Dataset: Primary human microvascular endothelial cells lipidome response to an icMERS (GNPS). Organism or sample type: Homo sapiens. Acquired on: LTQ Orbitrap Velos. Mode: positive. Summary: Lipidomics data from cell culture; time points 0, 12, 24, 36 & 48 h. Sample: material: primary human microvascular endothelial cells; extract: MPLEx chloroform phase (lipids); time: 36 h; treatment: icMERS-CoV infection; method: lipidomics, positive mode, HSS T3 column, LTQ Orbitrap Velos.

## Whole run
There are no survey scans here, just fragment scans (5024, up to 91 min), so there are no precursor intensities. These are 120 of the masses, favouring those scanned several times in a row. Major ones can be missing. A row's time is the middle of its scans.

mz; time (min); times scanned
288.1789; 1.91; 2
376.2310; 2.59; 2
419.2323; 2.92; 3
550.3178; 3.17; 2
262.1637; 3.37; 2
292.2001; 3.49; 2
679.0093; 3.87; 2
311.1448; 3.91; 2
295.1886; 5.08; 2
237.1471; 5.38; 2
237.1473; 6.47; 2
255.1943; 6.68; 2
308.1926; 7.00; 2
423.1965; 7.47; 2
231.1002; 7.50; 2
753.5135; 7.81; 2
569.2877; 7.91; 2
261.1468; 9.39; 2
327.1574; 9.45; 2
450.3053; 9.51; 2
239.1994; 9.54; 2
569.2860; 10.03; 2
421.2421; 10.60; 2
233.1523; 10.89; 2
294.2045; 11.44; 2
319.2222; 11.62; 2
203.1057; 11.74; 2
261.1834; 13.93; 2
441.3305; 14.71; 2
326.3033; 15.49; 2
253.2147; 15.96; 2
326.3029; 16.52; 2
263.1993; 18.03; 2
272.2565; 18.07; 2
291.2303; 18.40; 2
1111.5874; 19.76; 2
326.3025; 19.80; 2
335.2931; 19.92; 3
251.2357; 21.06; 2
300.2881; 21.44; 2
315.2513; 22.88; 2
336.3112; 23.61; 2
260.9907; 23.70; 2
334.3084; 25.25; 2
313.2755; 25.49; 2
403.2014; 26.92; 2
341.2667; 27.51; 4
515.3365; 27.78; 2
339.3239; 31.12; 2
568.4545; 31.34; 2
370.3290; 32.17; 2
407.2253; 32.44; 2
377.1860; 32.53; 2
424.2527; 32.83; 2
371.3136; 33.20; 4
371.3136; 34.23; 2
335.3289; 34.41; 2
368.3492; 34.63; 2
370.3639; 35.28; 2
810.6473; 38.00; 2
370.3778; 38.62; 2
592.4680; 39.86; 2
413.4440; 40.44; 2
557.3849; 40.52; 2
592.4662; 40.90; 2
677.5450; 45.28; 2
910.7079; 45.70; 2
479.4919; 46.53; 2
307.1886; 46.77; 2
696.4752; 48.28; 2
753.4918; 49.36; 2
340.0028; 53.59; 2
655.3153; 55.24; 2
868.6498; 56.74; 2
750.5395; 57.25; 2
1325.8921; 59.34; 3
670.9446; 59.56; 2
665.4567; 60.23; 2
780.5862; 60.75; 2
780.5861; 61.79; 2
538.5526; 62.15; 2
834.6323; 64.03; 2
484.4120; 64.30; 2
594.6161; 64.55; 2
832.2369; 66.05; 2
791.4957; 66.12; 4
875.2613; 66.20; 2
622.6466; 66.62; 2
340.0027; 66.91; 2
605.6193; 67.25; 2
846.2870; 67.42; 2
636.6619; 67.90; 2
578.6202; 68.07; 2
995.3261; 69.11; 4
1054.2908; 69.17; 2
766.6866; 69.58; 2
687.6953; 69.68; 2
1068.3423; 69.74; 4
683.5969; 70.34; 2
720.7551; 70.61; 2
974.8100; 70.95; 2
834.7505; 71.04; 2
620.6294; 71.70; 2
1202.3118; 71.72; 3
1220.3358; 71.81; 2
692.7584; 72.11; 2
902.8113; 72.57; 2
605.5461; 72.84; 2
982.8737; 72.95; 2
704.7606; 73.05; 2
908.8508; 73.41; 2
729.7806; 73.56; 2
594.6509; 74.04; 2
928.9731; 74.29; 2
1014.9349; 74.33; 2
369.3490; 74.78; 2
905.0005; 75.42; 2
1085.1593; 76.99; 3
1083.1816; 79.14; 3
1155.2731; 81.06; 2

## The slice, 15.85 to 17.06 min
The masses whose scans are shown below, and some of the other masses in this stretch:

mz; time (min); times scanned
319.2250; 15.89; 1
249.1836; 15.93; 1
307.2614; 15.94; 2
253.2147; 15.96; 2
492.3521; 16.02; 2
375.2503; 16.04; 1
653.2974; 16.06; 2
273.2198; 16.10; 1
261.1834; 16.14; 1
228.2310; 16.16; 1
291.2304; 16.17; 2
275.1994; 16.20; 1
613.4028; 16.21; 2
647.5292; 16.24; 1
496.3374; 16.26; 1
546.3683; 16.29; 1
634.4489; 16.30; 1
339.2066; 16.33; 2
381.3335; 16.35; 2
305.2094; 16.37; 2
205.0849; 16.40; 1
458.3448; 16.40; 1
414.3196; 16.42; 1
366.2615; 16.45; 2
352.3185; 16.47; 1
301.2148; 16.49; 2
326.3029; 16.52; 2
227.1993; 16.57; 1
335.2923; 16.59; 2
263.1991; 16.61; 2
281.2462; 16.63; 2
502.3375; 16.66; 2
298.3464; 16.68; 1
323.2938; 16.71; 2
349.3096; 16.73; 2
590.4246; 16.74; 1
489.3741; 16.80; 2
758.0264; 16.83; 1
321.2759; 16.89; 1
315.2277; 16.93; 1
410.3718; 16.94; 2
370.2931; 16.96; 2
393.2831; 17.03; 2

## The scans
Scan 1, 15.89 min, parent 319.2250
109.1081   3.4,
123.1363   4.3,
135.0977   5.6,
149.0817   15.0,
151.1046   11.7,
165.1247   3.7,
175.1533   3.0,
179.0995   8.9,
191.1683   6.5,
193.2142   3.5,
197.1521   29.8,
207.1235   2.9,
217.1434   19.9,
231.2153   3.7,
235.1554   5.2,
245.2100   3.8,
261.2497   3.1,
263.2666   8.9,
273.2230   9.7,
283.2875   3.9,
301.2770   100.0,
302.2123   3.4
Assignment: Tentative composition C20H31O3+. Much of the strong signal is not assigned to this ion.

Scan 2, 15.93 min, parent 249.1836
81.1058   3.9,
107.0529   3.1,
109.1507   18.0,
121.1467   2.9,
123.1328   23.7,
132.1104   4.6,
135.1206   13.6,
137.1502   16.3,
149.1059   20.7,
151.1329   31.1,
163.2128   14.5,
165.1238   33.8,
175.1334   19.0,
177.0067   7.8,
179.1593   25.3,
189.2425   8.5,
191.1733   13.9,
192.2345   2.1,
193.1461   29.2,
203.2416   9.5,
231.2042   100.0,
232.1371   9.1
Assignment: Composition C16H25O2+; not identified further. A better scan would help confirm this. Much of the strong signal is not assigned to this ion.

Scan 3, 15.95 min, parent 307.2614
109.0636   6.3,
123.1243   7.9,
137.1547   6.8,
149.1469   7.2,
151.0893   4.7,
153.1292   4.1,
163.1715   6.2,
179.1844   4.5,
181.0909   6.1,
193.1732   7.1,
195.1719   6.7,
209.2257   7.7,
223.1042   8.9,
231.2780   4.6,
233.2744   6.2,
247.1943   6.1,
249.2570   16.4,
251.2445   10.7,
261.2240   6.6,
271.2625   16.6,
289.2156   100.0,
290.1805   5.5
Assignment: Tentative composition C20H35O2+. Much of the strong signal is not assigned to this ion.

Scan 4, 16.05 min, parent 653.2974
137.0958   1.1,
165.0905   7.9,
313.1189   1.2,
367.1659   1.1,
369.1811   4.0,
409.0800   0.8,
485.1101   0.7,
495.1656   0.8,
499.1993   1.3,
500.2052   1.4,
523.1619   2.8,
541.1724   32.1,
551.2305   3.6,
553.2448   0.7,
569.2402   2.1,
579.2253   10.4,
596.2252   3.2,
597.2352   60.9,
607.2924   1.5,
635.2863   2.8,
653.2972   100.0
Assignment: Precursor loses C4H8 to 597.2352. Candidate ion formulas, none certain: C34H45N4O7S+ 0.20.

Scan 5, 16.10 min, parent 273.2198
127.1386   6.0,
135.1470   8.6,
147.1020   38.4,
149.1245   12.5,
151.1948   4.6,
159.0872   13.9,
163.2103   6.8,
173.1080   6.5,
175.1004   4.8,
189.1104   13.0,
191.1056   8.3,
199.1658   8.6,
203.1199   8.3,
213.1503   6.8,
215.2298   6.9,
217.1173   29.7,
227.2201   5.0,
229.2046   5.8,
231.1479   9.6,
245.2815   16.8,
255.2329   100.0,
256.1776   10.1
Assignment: Composition C19H29O+; not identified further. A better scan would help confirm this. Much of the strong signal is not assigned to this ion.

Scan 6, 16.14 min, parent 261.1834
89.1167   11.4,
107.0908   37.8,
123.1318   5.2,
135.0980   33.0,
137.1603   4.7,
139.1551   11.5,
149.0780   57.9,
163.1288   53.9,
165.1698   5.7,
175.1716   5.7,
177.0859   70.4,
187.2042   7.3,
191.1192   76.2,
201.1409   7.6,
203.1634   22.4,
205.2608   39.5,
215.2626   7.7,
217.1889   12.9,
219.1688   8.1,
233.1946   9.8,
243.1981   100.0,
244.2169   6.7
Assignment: Tentative composition C17H25O2+. A better scan would help confirm this. Much of the strong signal is not assigned to this ion.

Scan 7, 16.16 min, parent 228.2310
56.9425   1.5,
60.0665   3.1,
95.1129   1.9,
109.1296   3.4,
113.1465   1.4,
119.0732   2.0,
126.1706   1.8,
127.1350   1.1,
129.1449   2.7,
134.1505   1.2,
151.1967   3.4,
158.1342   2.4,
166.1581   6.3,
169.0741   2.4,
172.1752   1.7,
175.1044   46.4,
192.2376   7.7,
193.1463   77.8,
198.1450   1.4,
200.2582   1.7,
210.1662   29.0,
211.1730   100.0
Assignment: Composition C14H30NO+; not identified further. A better scan would help confirm this. Much of the strong signal is not assigned to this ion.

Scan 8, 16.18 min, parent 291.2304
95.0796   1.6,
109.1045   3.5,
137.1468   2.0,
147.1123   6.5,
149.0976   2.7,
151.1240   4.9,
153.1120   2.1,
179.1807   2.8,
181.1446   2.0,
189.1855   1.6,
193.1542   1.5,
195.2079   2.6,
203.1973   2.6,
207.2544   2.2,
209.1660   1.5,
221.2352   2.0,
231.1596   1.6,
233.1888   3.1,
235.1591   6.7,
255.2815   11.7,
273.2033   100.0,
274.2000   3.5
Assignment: Composition C19H31O2+; not identified further. A better scan would help confirm this. Much of the strong signal is not assigned to this ion.

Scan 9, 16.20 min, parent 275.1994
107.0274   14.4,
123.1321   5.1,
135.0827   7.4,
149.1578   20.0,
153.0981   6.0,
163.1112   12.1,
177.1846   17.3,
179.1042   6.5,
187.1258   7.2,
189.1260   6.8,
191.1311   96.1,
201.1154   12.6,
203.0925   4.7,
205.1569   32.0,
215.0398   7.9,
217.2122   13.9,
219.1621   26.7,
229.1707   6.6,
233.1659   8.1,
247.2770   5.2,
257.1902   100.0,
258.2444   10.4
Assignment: Ion C18H27O2+, likely [M+H]+ of C18H26O2; structure open.

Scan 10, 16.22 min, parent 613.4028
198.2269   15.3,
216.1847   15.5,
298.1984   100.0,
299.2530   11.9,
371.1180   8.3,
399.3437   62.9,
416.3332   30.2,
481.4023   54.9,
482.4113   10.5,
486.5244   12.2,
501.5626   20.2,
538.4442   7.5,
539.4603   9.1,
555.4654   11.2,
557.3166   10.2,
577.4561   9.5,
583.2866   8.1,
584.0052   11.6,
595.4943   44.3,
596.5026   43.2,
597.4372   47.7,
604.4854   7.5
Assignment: Tentative composition C32H57N2O9+. A better scan would help confirm this.

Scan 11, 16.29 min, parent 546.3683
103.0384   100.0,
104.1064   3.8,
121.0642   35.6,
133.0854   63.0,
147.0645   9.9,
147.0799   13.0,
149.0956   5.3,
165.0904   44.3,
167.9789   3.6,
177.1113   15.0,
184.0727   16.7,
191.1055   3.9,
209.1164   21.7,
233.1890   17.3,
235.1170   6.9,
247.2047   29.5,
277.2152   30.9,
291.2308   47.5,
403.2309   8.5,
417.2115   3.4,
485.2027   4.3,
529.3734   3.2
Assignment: Candidate ion formulas, none certain: C32H53NO4P+ 0.62. Under C32H53NO4P+: assigned product ions: 247.2047 C17H27O+, 233.1890 C16H25O+, 184.0727 C5H15NO4P+, 149.0956 C10H13O+, 147.0799 C10H11O+, 121.0642 C8H9O+.

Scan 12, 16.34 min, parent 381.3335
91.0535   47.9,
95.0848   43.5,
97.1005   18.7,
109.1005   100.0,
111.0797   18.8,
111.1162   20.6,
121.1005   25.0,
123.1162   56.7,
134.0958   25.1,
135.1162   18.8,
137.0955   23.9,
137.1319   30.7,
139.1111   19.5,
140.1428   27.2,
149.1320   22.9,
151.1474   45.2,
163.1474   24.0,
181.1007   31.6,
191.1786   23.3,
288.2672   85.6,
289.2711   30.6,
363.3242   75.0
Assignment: Ion C24H45O3+, likely [M+H]+ of C24H44O3; structure open. A better scan would help confirm this.
Peaks: 91.0535 C7H7+ | 95.0848 C7H11+ | 97.1005 C7H13+ | 109.1005 C8H13+ | 111.0797 C7H11O+ | 111.1162 C8H15+ | 121.1005 C9H13+ | 123.1162 C9H15+ | 135.1162 C10H15+ | 137.0955 C9H13O+ | 137.1319 C10H17+ | 139.1111 C9H15O+ | 149.1320 C11H17+ | 151.1474 C11H19+ | 163.1474 C12H19+ | 191.1786 C14H23+ | 363.3242 C24H43O2+ (loss of H2O)

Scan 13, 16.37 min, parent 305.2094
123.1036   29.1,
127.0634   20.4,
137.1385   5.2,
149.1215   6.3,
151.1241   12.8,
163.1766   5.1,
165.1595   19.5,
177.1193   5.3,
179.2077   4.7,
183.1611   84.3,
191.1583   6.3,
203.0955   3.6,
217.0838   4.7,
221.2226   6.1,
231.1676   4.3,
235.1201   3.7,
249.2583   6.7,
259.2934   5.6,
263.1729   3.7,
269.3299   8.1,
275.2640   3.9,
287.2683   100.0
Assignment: Composition C19H29O3+; not identified further. A better scan would help confirm this. Much of the strong signal is not assigned to this ion.

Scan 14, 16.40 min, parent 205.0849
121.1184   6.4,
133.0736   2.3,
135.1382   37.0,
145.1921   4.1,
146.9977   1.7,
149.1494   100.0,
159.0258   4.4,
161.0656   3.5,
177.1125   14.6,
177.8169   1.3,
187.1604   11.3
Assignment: Tentative composition C12H13O3+. A better scan would help confirm this. Much of the strong signal is not assigned to this ion.

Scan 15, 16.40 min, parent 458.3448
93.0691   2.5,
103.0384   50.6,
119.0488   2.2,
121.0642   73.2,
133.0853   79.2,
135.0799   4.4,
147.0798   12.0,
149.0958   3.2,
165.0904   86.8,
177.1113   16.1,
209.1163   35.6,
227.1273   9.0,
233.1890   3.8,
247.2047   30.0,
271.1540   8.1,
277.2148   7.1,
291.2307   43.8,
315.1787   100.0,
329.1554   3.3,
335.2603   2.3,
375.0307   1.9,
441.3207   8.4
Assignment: Tentatively CCCCCCC(C)(C)c1ccc(OCCOCCOCCOCCOCCO)cc1 or a related isomer (C25H44O6, [M+NH4]+). Class: Benzene and substituted derivatives.
Peaks: 103.0384 C4H7O3+ | 121.0642 C8H9O+ | 135.0799 C9H11O+ | 147.0798 C10H11O+ | 165.0904 C10H13O2+ | 209.1163 C12H17O3+ | 227.1273 C12H19O4+ | 247.2047 C17H27O+ | 271.1540 C14H23O5+ | 315.1787 C16H27O6+ | 441.3207 C25H45O6+ (loss of NH3)
Structure candidates for C25H44O6 [M+NH4]+, most likely first: CCCCCCC(C)(C)c1ccc(OCCOCCOCCOCCOCCO)cc1 (0.39) | CCCCCCCCCc1ccc(OCCOCCOCCOCCOCCO)cc1 (0.16) | something else (0.45)

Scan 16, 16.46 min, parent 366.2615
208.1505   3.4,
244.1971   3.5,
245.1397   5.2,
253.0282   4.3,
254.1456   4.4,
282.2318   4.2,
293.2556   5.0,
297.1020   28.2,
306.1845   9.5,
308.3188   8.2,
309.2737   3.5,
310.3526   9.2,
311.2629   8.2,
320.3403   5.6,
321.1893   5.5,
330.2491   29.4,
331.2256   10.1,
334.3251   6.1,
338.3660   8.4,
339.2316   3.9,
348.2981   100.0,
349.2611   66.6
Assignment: Tentative composition C21H36NO4+. Much of the strong signal is not assigned to this ion.

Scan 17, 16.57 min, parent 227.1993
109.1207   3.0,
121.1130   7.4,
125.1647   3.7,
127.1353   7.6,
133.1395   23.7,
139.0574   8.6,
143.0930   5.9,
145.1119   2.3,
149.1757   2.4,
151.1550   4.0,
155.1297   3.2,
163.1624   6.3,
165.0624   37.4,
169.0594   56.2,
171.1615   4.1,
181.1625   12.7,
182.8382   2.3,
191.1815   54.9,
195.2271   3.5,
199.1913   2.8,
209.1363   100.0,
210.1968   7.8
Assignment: Tentative composition C14H27O2+. A better scan would help confirm this. Much of the strong signal is not assigned to this ion.

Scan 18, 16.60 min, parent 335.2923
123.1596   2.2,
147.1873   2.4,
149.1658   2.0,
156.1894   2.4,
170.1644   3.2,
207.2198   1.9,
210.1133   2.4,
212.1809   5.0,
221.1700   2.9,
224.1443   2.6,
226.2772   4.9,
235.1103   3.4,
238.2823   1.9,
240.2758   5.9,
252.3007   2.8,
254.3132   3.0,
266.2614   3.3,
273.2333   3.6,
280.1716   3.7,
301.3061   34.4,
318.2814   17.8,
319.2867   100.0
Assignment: Composition C22H39O2+; not identified further. A better scan would help confirm this. Much of the strong signal is not assigned to this ion.

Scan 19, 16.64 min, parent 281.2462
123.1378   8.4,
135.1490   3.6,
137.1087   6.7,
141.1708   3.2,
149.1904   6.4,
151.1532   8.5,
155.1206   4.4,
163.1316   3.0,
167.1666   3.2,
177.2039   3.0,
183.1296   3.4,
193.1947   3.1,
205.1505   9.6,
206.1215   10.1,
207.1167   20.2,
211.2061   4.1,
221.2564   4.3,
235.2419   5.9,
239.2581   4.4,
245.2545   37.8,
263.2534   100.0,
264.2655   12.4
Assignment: Tentative composition C18H33O2+. Much of the strong signal is not assigned to this ion.

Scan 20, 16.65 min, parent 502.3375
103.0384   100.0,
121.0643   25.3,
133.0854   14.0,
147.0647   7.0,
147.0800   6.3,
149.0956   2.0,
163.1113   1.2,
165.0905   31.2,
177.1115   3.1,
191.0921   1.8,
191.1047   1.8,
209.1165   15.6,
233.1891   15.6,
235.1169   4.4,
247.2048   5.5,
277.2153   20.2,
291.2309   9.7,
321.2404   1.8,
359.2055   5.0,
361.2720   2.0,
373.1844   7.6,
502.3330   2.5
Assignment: [M+NH4]+ of C26H44O8; best candidate, uncertain: CC(C)(C)CC(C)(C)c1ccc(OCCOCCOCCOCCOCCOCC(=O)O)cc1. Class: Benzene and substituted derivatives.
Peaks: 103.0384 C4H7O3+ | 121.0643 C8H9O+ | 133.0854 C6H13O3+ | 147.0647 C6H11O4+ | 147.0800 C10H11O+ | 165.0905 C10H13O2+ | 209.1165 C12H17O3+ | 233.1891 C16H25O+ | 235.1169 C10H19O6+ | 247.2048 C17H27O+ | 277.2153 C18H29O2+ | 291.2309 C19H31O2+ | 359.2055 C18H31O7+ | 373.1844 C18H29O8+ | 502.3330 C26H48NO8+ precursor
Structure candidates for C26H44O8 [M+NH4]+, most likely first: CC(C)(C)CC(C)(C)c1ccc(OCCOCCOCCOCCOCCOCC(=O)O)cc1 (0.68) | CCCCCC(C)(C)c1ccc(OCCOCCOCCOCCOCCOCC(=O)O)cc1 (0.05) | CCCCCCCCc1ccc(OCCOCCOCCOCCOCCOCC(=O)O)cc1 (0.04) | something else (0.23)

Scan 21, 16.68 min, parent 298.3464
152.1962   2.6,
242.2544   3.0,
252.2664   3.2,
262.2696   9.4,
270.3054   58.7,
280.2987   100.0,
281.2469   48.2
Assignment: Composition C20H44N+; not identified further. A better scan would help confirm this.

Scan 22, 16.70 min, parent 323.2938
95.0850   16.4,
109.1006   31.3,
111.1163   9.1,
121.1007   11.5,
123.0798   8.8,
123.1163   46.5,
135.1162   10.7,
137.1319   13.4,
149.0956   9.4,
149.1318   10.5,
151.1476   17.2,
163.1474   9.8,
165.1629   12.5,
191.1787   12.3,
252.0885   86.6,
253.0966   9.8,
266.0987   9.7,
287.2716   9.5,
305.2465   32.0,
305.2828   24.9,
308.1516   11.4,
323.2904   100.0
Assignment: Composition C21H39O2+; not identified further.
Peaks: 95.0850 C7H11+ | 109.1006 C8H13+ | 111.1163 C8H15+ | 121.1007 C9H13+ | 123.0798 C8H11O+ | 123.1163 C9H15+ | 135.1162 C10H15+ | 137.1319 C10H17+ | 149.0956 C10H13O+ | 149.1318 C11H17+ | 151.1476 C11H19+ | 163.1474 C12H19+ | 165.1629 C12H21+ | 191.1787 C14H23+ | 287.2716 C21H35+ (loss of 2 H2O) | 305.2828 C21H37O+ (loss of H2O) | 323.2904 C21H39O2+ precursor

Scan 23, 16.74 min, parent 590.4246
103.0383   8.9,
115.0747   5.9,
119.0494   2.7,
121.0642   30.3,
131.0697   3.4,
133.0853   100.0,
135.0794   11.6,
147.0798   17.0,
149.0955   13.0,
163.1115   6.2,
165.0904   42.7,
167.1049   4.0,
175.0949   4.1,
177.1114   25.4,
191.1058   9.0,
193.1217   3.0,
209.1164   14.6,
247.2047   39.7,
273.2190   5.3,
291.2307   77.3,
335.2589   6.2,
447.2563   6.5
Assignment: Tentatively CCCCCCCCCc1ccc(OCCOCCOCCOCCOCCOCCOCCOCCO)cc1 or a related isomer (C31H56O9, [M+NH4]+).
Peaks: 103.0383 C4H7O3+ | 115.0747 C6H11O2+ | 121.0642 C8H9O+ | 135.0794 C9H11O+ | 147.0798 C10H11O+ | 149.0955 C10H13O+ | 163.1115 C11H15O+ | 165.0904 C10H13O2+ | 175.0949 C8H15O4+ | 191.1058 C12H15O2+ | 209.1164 C12H17O3+ | 247.2047 C17H27O+ | 273.2190 C19H29O+ | 291.2307 C19H31O2+ | 447.2563 C22H39O9+
Structure candidates for C31H56O9 [M+NH4]+, most likely first: CCCCCCCCCc1ccc(OCCOCCOCCOCCOCCOCCOCCOCCO)cc1 (0.24) | CCCCCCC(C)(C)c1ccc(OCCOCCOCCOCCOCCOCCOCCOCCO)cc1 (0.06) | CCC(C)CCC(CC)c1ccc(OCCOCCOCCOCCOCCOCCOCCOCCO)cc1 (0.04) | CCCCC(CCCC)c1ccc(OCCOCCOCCOCCOCCOCCOCCOCCO)cc1 (0.04) | CCCCCC(C)(CC)c1ccc(OCCOCCOCCOCCOCCOCCOCCOCCO)cc1 (0.03) | something else (0.59)

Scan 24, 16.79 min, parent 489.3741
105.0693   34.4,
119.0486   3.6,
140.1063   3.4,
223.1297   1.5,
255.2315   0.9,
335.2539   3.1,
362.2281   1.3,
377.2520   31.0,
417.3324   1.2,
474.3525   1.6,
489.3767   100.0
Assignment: Small ions: 140.1063 C8H14NO+, 105.0693 C8H9+.

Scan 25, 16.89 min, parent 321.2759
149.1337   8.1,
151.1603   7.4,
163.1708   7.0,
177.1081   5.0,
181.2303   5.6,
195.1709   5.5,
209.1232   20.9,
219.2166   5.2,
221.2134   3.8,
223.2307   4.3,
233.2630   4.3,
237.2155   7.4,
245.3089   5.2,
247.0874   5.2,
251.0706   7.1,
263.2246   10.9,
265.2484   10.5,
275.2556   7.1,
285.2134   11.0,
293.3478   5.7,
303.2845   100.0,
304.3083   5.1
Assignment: Tentative composition C21H37O2+. A better scan would help confirm this. Much of the strong signal is not assigned to this ion.

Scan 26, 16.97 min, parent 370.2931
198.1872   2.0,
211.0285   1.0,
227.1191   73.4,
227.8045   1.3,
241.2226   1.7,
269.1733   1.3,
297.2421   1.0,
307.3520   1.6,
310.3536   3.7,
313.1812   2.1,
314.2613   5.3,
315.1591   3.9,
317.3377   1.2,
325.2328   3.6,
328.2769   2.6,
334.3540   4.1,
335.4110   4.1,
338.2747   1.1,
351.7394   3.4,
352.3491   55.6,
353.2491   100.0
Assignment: Composition C21H40NO4+; not identified further. A better scan would help confirm this. Much of the strong signal is not assigned to this ion.

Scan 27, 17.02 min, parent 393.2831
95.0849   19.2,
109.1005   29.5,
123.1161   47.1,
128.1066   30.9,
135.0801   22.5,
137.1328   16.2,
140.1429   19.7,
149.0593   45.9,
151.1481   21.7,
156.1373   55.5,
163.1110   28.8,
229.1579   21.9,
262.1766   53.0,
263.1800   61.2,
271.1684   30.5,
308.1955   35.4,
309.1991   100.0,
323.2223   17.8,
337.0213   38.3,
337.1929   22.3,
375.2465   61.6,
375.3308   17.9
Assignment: Small ions: 163.1110 C11H15O+, 156.1373 C9H18NO+, 151.1481 C11H19+, 140.1429 C9H18N+, 135.0801 C9H11O+, 128.1066 C7H14NO+, 123.1161 C9H15+, 109.1005 C8H13+, 95.0849 C7H11+.

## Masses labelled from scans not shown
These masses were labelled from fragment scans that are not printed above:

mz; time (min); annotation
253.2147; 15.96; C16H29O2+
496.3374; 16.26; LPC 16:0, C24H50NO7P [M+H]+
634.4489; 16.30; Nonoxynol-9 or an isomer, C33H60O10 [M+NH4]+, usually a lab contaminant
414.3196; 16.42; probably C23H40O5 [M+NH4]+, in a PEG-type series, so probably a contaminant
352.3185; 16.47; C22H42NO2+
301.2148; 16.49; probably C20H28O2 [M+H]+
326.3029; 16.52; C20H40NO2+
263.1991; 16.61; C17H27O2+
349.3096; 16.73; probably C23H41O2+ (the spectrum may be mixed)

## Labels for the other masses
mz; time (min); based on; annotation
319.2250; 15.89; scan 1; tentatively C20H31O3+ (the spectrum may be mixed)
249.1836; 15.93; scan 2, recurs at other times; probably C16H25O2+ (the spectrum may be mixed) (perhaps background, or a peak's tail)
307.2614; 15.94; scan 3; tentatively C20H35O2+ (the spectrum may be mixed)
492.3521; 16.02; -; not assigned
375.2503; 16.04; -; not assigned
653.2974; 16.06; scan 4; not assigned
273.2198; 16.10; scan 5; probably C19H29O+ (the spectrum may be mixed)
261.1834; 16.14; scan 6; tentatively C17H25O2+ (the spectrum may be mixed)
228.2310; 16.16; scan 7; probably C14H30NO+ (the spectrum may be mixed)
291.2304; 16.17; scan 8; probably C19H31O2+ (the spectrum may be mixed)
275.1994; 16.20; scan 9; probably C18H26O2 [M+H]+
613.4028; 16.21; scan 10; tentatively C32H57N2O9+
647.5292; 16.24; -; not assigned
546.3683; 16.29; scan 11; not assigned
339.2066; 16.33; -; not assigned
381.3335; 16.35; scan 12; probably C24H44O3 [M+H]+
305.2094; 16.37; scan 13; probably C19H29O3+ (the spectrum may be mixed)
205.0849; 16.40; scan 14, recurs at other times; tentatively C12H13O3+ (the spectrum may be mixed) (perhaps background, or a peak's tail)
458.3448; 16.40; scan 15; tentatively CCCCCCC(C)(C)c1ccc(OCCOCCOCCOCCOCCO)cc1 or an isomer, C25H44O6 [M+NH4]+, usually a lab contaminant
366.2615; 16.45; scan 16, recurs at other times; tentatively C21H36NO4+ (the spectrum may be mixed) (perhaps background, or a peak's tail)
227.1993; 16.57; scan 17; tentatively C14H27O2+ (the spectrum may be mixed)
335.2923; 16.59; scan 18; probably C22H39O2+ (the spectrum may be mixed)
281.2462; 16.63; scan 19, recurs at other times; tentatively C18H33O2+ (the spectrum may be mixed) (perhaps background, or a peak's tail)
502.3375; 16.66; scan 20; tentatively CC(C)(C)CC(C)(C)c1ccc(OCCOCCOCCOCCOCCOCC(=O)O)cc1, C26H44O8 [M+NH4]+, usually a lab contaminant
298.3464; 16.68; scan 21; probably C20H44N+
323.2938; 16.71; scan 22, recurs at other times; C21H39O2+ (perhaps background, or a peak's tail)
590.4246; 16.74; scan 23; tentatively CCCCCCCCCc1ccc(OCCOCCOCCOCCOCCOCCOCCOCCO)cc1 or an isomer, C31H56O9 [M+NH4]+, usually a lab contaminant
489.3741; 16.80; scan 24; not assigned
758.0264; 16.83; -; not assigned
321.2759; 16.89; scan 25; tentatively C21H37O2+ (the spectrum may be mixed)
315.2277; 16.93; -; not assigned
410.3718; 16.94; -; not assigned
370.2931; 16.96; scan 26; probably C21H40NO4+ (the spectrum may be mixed), in a PEG-type series, so probably a contaminant
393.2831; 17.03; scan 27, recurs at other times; not assigned (perhaps background, or a peak's tail)